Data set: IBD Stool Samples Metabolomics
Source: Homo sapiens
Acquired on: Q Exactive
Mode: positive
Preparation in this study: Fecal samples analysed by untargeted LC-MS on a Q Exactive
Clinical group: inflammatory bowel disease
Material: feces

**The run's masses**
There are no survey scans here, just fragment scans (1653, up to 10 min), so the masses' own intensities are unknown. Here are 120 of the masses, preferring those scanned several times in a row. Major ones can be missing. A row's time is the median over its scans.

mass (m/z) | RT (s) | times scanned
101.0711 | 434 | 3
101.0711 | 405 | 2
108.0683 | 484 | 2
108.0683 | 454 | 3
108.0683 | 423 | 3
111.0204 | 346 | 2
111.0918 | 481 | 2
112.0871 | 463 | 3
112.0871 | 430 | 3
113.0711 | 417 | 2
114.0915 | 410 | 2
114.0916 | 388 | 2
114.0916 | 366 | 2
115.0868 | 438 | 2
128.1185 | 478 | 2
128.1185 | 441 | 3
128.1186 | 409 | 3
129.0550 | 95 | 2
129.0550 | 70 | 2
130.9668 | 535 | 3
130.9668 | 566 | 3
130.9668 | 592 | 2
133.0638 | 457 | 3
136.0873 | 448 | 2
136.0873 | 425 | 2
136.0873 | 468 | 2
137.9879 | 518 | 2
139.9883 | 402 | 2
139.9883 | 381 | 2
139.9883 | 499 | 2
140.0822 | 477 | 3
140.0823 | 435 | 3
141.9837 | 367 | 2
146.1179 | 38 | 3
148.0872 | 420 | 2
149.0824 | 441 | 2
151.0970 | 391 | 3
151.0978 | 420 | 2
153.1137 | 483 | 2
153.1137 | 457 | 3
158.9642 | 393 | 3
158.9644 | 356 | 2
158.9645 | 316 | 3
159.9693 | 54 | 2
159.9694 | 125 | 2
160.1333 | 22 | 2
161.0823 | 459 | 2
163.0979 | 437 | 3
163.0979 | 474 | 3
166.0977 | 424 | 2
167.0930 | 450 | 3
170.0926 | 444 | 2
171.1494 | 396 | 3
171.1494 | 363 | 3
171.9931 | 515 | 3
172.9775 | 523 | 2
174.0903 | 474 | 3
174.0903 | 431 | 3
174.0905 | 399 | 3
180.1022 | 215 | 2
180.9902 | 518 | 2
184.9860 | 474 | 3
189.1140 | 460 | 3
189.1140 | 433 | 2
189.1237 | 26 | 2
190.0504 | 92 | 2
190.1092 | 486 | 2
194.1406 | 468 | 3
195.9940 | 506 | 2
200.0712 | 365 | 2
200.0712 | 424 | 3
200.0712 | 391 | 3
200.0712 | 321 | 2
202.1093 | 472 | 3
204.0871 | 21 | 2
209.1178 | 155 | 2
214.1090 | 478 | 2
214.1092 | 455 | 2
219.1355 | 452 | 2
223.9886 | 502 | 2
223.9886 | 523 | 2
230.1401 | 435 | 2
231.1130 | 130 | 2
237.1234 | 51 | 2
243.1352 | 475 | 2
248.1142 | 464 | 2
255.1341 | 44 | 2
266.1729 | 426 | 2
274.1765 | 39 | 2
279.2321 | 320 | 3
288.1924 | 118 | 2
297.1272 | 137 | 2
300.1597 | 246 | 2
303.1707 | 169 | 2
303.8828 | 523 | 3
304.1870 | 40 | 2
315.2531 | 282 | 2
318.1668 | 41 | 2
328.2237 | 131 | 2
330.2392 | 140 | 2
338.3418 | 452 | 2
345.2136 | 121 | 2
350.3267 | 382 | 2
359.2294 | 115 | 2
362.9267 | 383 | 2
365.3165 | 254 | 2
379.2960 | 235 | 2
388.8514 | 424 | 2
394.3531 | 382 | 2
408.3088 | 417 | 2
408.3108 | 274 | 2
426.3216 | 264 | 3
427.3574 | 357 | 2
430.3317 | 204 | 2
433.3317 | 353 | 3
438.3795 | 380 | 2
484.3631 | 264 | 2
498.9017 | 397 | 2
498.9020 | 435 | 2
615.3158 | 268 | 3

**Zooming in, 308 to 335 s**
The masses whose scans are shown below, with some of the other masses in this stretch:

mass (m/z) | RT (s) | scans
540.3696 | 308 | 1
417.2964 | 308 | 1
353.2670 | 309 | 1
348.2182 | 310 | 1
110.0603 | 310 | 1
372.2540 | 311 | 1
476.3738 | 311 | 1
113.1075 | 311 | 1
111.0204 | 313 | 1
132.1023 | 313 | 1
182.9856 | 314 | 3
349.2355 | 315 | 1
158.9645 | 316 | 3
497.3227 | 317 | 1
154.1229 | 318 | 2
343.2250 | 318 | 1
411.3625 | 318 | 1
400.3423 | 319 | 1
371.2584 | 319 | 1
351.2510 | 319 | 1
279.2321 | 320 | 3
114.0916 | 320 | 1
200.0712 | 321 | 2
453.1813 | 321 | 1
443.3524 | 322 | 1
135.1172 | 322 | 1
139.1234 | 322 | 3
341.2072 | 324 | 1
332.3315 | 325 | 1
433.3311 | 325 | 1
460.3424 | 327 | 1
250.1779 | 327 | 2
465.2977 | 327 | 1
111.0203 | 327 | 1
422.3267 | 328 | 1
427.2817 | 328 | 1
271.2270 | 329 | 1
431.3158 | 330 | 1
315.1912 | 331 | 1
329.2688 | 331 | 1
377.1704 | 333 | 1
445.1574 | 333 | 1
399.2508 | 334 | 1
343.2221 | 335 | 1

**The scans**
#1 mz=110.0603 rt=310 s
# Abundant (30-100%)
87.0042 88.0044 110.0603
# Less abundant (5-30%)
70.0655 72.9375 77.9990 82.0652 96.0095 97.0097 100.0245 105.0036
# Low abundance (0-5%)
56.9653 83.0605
Ion formula C6H8NO+; adduct and structure open. This ion alone may not settle the call. Some main peaks are unassigned, so the spectrum may be mixed.

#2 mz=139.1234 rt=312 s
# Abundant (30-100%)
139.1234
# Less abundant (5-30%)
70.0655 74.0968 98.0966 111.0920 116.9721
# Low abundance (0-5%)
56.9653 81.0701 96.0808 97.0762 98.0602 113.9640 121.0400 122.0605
Ion formula probably C8H15N2+. This spectrum alone may not be enough to confirm it.
Peaks: 139.1234: C8H15N2+ precursor; 111.0920: C6H11N2+ (loss of C2H4); 98.0966: C6H12N+ (loss of C2H3N); 97.0762: C5H9N2+ (loss of C3H6); 96.0808: C6H10N+ (loss of C2H5N); 81.0701: C6H9+ (loss of C2H6N2); 74.0968: C4H12N+ (loss of C4H3N); 70.0655: C4H8N+ (loss of C4H7N)

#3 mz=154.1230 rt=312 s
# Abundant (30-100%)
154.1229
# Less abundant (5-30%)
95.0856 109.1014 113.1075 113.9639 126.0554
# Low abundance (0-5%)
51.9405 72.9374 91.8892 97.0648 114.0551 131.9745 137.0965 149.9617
Ion formula probably C9H16NO+.

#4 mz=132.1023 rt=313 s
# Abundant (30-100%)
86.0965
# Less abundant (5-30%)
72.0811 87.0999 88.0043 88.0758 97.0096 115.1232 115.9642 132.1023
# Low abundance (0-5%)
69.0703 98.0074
Tentatively Leucine, CC(C)CC(N)C(=O)O or a related isomer (C6H13NO2, [M+H]+). Class: Carboxylic acids and derivatives.
Peaks: 132.1023: C6H14NO2+ precursor; 88.0758: C4H10NO+ (loss of C2H4O); 86.0965: C5H12N+ (loss of CH2O2); 72.0811: C4H10N+ (loss of C2H4O2); 69.0703: C5H9+ (loss of CH5NO2)

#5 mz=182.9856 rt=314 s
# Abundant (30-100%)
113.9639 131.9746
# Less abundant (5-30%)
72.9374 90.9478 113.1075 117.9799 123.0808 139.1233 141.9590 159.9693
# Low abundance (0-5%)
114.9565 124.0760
Reads as inorganic or metal-containing ion.

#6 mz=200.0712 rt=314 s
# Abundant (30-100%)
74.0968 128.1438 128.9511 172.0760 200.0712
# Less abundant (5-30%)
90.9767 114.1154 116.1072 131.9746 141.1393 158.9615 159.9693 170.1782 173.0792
Precursor loses CO to 172.0760.

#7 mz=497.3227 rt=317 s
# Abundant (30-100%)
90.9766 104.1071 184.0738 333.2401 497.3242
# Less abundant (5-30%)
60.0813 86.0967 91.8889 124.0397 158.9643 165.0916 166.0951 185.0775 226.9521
Fragments with one fitting formula: 165.0916 C10H13O2+, 124.0397 C6H6NO2+, 104.1071 C5H14NO+, 86.0967 C5H12N+, 60.0813 C3H10N+. Often a marker: 104.1071 (choline); isomers are possible.

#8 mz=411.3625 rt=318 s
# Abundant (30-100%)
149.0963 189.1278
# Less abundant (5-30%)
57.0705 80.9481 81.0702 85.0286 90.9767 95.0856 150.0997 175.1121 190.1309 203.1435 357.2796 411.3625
Tentatively CC(C)=CCCC(C)CCCC(C)=CCCC1(C)CCc2cc(C)c(C)c(C)c2O1 or a related isomer (C29H46O, [M+H]+). Class: Prenol lipids.
Peaks: 411.3625: C29H47O+ precursor; 203.1435: C14H19O+; 189.1278: C13H17O+; 175.1121: C12H15O+; 149.0963: C10H13O+; 95.0856: C7H11+; 81.0702: C6H9+; 57.0705: C4H9+
Chance of each structure: CC(C)=CCCC(C)CCCC(C)=CCCC1(C)CCc2cc(C)c(C)c(C)c2O1 as [M+H]+, p=9%; CC(C)=CCCC(C)CCCC(C)CCCC1(C)CCc2c(C)c(O)c(C)c(C)c2O1 as [M+H-H2O]+, p=6%; CC(C)=CCCC(C)CCCC(C)=CCCC1(C)CCc2c(C)cc(C)c(C)c2O1 as [M+H]+ (in silico), p=3%; something else, p=82%

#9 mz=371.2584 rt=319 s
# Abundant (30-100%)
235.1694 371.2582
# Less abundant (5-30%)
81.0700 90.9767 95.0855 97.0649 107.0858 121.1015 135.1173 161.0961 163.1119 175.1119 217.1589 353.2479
Tentatively 3-oxochola-4,6-dien-24-oate, CC(CCC(=O)O)C1CCC2C3C=CC4=CC(=O)CCC4(C)C3CCC12C (C24H34O3, [M+H]+). Class: Steroids and steroid derivatives.
Peaks: 371.2582: C24H35O3+ precursor; 353.2479: C24H33O2+ (loss of H2O); 235.1694: C15H23O2+; 217.1589: C15H21O+; 175.1119: C12H15O+; 163.1119: C11H15O+; 161.0961: C11H13O+; 135.1173: C10H15+; 121.1015: C9H13+; 107.0858: C8H11+; 97.0649: C6H9O+; 95.0855: C7H11+; 81.0700: C6H9+
Chance of each structure for C24H34O3 [M+H]+: 3-oxochola-4,6-dien-24-oate, CC(CCC(=O)O)C1CCC2C3C=CC4=CC(=O)CCC4(C)C3CCC12C, p=54%; C=CCC1CC2=CC(=O)CCC2(C)C2CCC3(C)C(CC(=O)O)CCC3C12, p=10%; CC(CC(=O)O)C1CCC2C3C=CC4=CC(=O)CC(C)C4(C)C3CCC12C, p=7%; CC(CCC(=O)O)C1CCC2C3C(=O)C=C4C=CCCC4(C)C3CCC12C (in silico), p=3%; something else, p=26%

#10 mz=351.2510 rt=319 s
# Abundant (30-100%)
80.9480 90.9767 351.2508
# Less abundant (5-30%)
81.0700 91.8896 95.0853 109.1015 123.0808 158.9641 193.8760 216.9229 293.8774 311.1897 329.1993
Ion formula probably C19H36NaO4+. A better scan would help confirm this. Some main peaks are unassigned, so the spectrum may be mixed.

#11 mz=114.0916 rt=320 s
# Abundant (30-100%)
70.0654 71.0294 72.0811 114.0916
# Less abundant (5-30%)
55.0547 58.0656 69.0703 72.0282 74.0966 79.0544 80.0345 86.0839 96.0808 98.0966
Ion C6H12NO+, likely [M+H]+ of C6H11NO; structure open.
Peaks: 114.0916: C6H12NO+ precursor; 96.0808: C6H10N+ (loss of H2O); 79.0544: C6H7+ (loss of H2O + NH3); 72.0811: C4H10N+ (loss of C2H2O); 70.0654: C4H8N+ (loss of C2H4O); 69.0703: C5H9+ (loss of CH3NO); 58.0656: C3H8N+ (loss of C3H4O); 55.0547: C4H7+ (loss of C2H5NO)
Chance of each structure for C6H11NO [M+H]+: 3-iminohexan-2-one, CCCC(=N)C(C)=O, p=8%; 2-Acetylpyrrolidine, CC(=O)C1CCCN1, p=5%; 5-iminohexan-2-one, CC(=N)CCC(C)=O, p=3%; something else, p=84%

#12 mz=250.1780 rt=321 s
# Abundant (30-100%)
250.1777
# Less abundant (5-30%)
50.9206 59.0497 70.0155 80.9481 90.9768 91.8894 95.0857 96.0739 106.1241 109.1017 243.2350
Ion formula C13H25NNaO2+; adduct and structure open. This ion alone may not settle the call.

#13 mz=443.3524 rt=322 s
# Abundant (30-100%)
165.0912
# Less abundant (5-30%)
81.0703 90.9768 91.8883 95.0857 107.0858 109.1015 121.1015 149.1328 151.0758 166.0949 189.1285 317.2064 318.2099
Ion formula C29H47O3+; adduct and structure open. Class: Prenol lipids.
Peaks: 189.1285: C13H17O+; 165.0912: C10H13O2+; 151.0758: C9H11O2+; 149.1328: C11H17+; 121.1015: C9H13+; 109.1015: C8H13+; 107.0858: C8H11+; 95.0857: C7H11+; 81.0703: C6H9+
Chance of each structure for C29H48O4 [M+H-H2O]+: 13'-carboxy-alpha-tocopherol, Cc1c(C)c2c(c(C)c1O)CCC(C)(CCCC(C)CCCC(C)CCCC(C)C(=O)O)O2, p=22%; something else, p=78%

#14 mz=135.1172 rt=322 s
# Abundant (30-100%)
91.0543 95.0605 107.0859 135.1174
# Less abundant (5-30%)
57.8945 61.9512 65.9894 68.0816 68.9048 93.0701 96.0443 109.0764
Tentatively Carveol, C=C(C)C1CC=C(C)C(O)C1 (C10H16O, [M+H-H2O]+).

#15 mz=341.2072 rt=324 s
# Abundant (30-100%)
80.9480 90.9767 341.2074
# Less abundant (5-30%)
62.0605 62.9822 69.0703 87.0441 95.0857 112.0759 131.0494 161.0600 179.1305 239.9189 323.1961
Ion formula probably C17H29N2O5+. This spectrum alone may not be enough to confirm it.

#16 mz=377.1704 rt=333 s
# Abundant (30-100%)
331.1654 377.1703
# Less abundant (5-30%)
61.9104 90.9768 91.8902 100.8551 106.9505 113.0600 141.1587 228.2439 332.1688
Precursor loses CH2O2 to 331.1654. Fragments with one fitting formula: 113.0600 C6H9O2+.

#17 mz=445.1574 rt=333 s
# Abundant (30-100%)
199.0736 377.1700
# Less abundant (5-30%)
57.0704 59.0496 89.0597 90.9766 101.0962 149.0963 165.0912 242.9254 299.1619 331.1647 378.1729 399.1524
Precursor loses CH2O2 to 399.1524. Fragments with one fitting formula: 149.0963 C10H13O+, 101.0962 C6H13O+, 89.0597 C4H9O2+, 59.0496 C3H7O+, 57.0704 C4H9+.

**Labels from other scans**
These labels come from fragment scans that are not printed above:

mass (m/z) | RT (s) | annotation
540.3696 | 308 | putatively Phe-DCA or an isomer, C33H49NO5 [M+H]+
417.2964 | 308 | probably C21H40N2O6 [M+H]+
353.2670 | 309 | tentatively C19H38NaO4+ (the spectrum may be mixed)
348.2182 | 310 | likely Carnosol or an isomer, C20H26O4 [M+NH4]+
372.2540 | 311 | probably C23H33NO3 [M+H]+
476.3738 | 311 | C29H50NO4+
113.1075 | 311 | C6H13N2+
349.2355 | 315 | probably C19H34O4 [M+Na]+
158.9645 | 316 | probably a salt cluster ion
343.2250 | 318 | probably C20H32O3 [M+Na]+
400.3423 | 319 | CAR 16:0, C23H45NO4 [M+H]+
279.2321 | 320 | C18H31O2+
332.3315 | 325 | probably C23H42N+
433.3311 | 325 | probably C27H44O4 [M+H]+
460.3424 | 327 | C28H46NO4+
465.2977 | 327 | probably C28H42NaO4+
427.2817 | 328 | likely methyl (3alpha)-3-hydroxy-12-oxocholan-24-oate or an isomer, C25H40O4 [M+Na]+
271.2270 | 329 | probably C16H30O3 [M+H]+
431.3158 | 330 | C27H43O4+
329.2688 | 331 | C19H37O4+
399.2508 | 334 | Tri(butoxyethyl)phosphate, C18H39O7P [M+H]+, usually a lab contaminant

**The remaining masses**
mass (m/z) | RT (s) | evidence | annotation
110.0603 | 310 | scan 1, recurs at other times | probably C6H8NO+ (the spectrum may be mixed) (perhaps background, or a peak's tail)
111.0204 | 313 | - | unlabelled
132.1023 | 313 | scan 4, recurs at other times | tentatively Leucine or an isomer, C6H13NO2 [M+H]+ (perhaps background, or a peak's tail)
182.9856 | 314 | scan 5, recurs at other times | probably an inorganic or metal-containing ion (perhaps background, or a peak's tail)
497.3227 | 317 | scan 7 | unlabelled
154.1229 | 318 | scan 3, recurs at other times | tentatively C9H16NO+ (perhaps background, or a peak's tail)
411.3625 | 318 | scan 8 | tentatively CC(C)=CCCC(C)CCCC(C)=CCCC1(C)CCc2cc(C)c(C)c(C)c2O1 or an isomer, C29H46O [M+H]+
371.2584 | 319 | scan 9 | tentatively 3-oxochola-4,6-dien-24-oate, C24H34O3 [M+H]+
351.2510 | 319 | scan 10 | tentatively C19H36NaO4+ (the spectrum may be mixed)
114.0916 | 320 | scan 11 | probably C6H11NO [M+H]+
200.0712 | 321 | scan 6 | unlabelled
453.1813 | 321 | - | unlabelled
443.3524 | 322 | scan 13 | C29H47O3+
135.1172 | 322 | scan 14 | tentatively Carveol, C10H16O [M+H-H2O]+
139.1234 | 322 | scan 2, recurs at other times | tentatively C8H15N2+ (perhaps background, or a peak's tail)
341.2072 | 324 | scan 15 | tentatively C17H29N2O5+
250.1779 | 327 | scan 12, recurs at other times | probably C13H25NNaO2+ (perhaps background, or a peak's tail)
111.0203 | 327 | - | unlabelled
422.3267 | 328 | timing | probably [M+NH4]+ of the molecule that gives 427.2817 (C25H40O4)
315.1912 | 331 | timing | probably [M+2Na-H]+ of the molecule that gives 271.2270 (C16H30O3)
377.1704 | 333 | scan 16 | unlabelled
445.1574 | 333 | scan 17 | unlabelled
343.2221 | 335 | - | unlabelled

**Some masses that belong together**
- At 328 s, 2 masses probably come from one molecule, likely methyl (3alpha)-3-hydroxy-12-oxocholan-24-oate or an isomer (C25H40O4): 427.2817 [M+Na]+ and 422.3267 [M+NH4]+.
- At 329 s, 2 masses probably come from one molecule, C16H30O3: 271.2270 [M+H]+ and 315.1912 [M+2Na-H]+.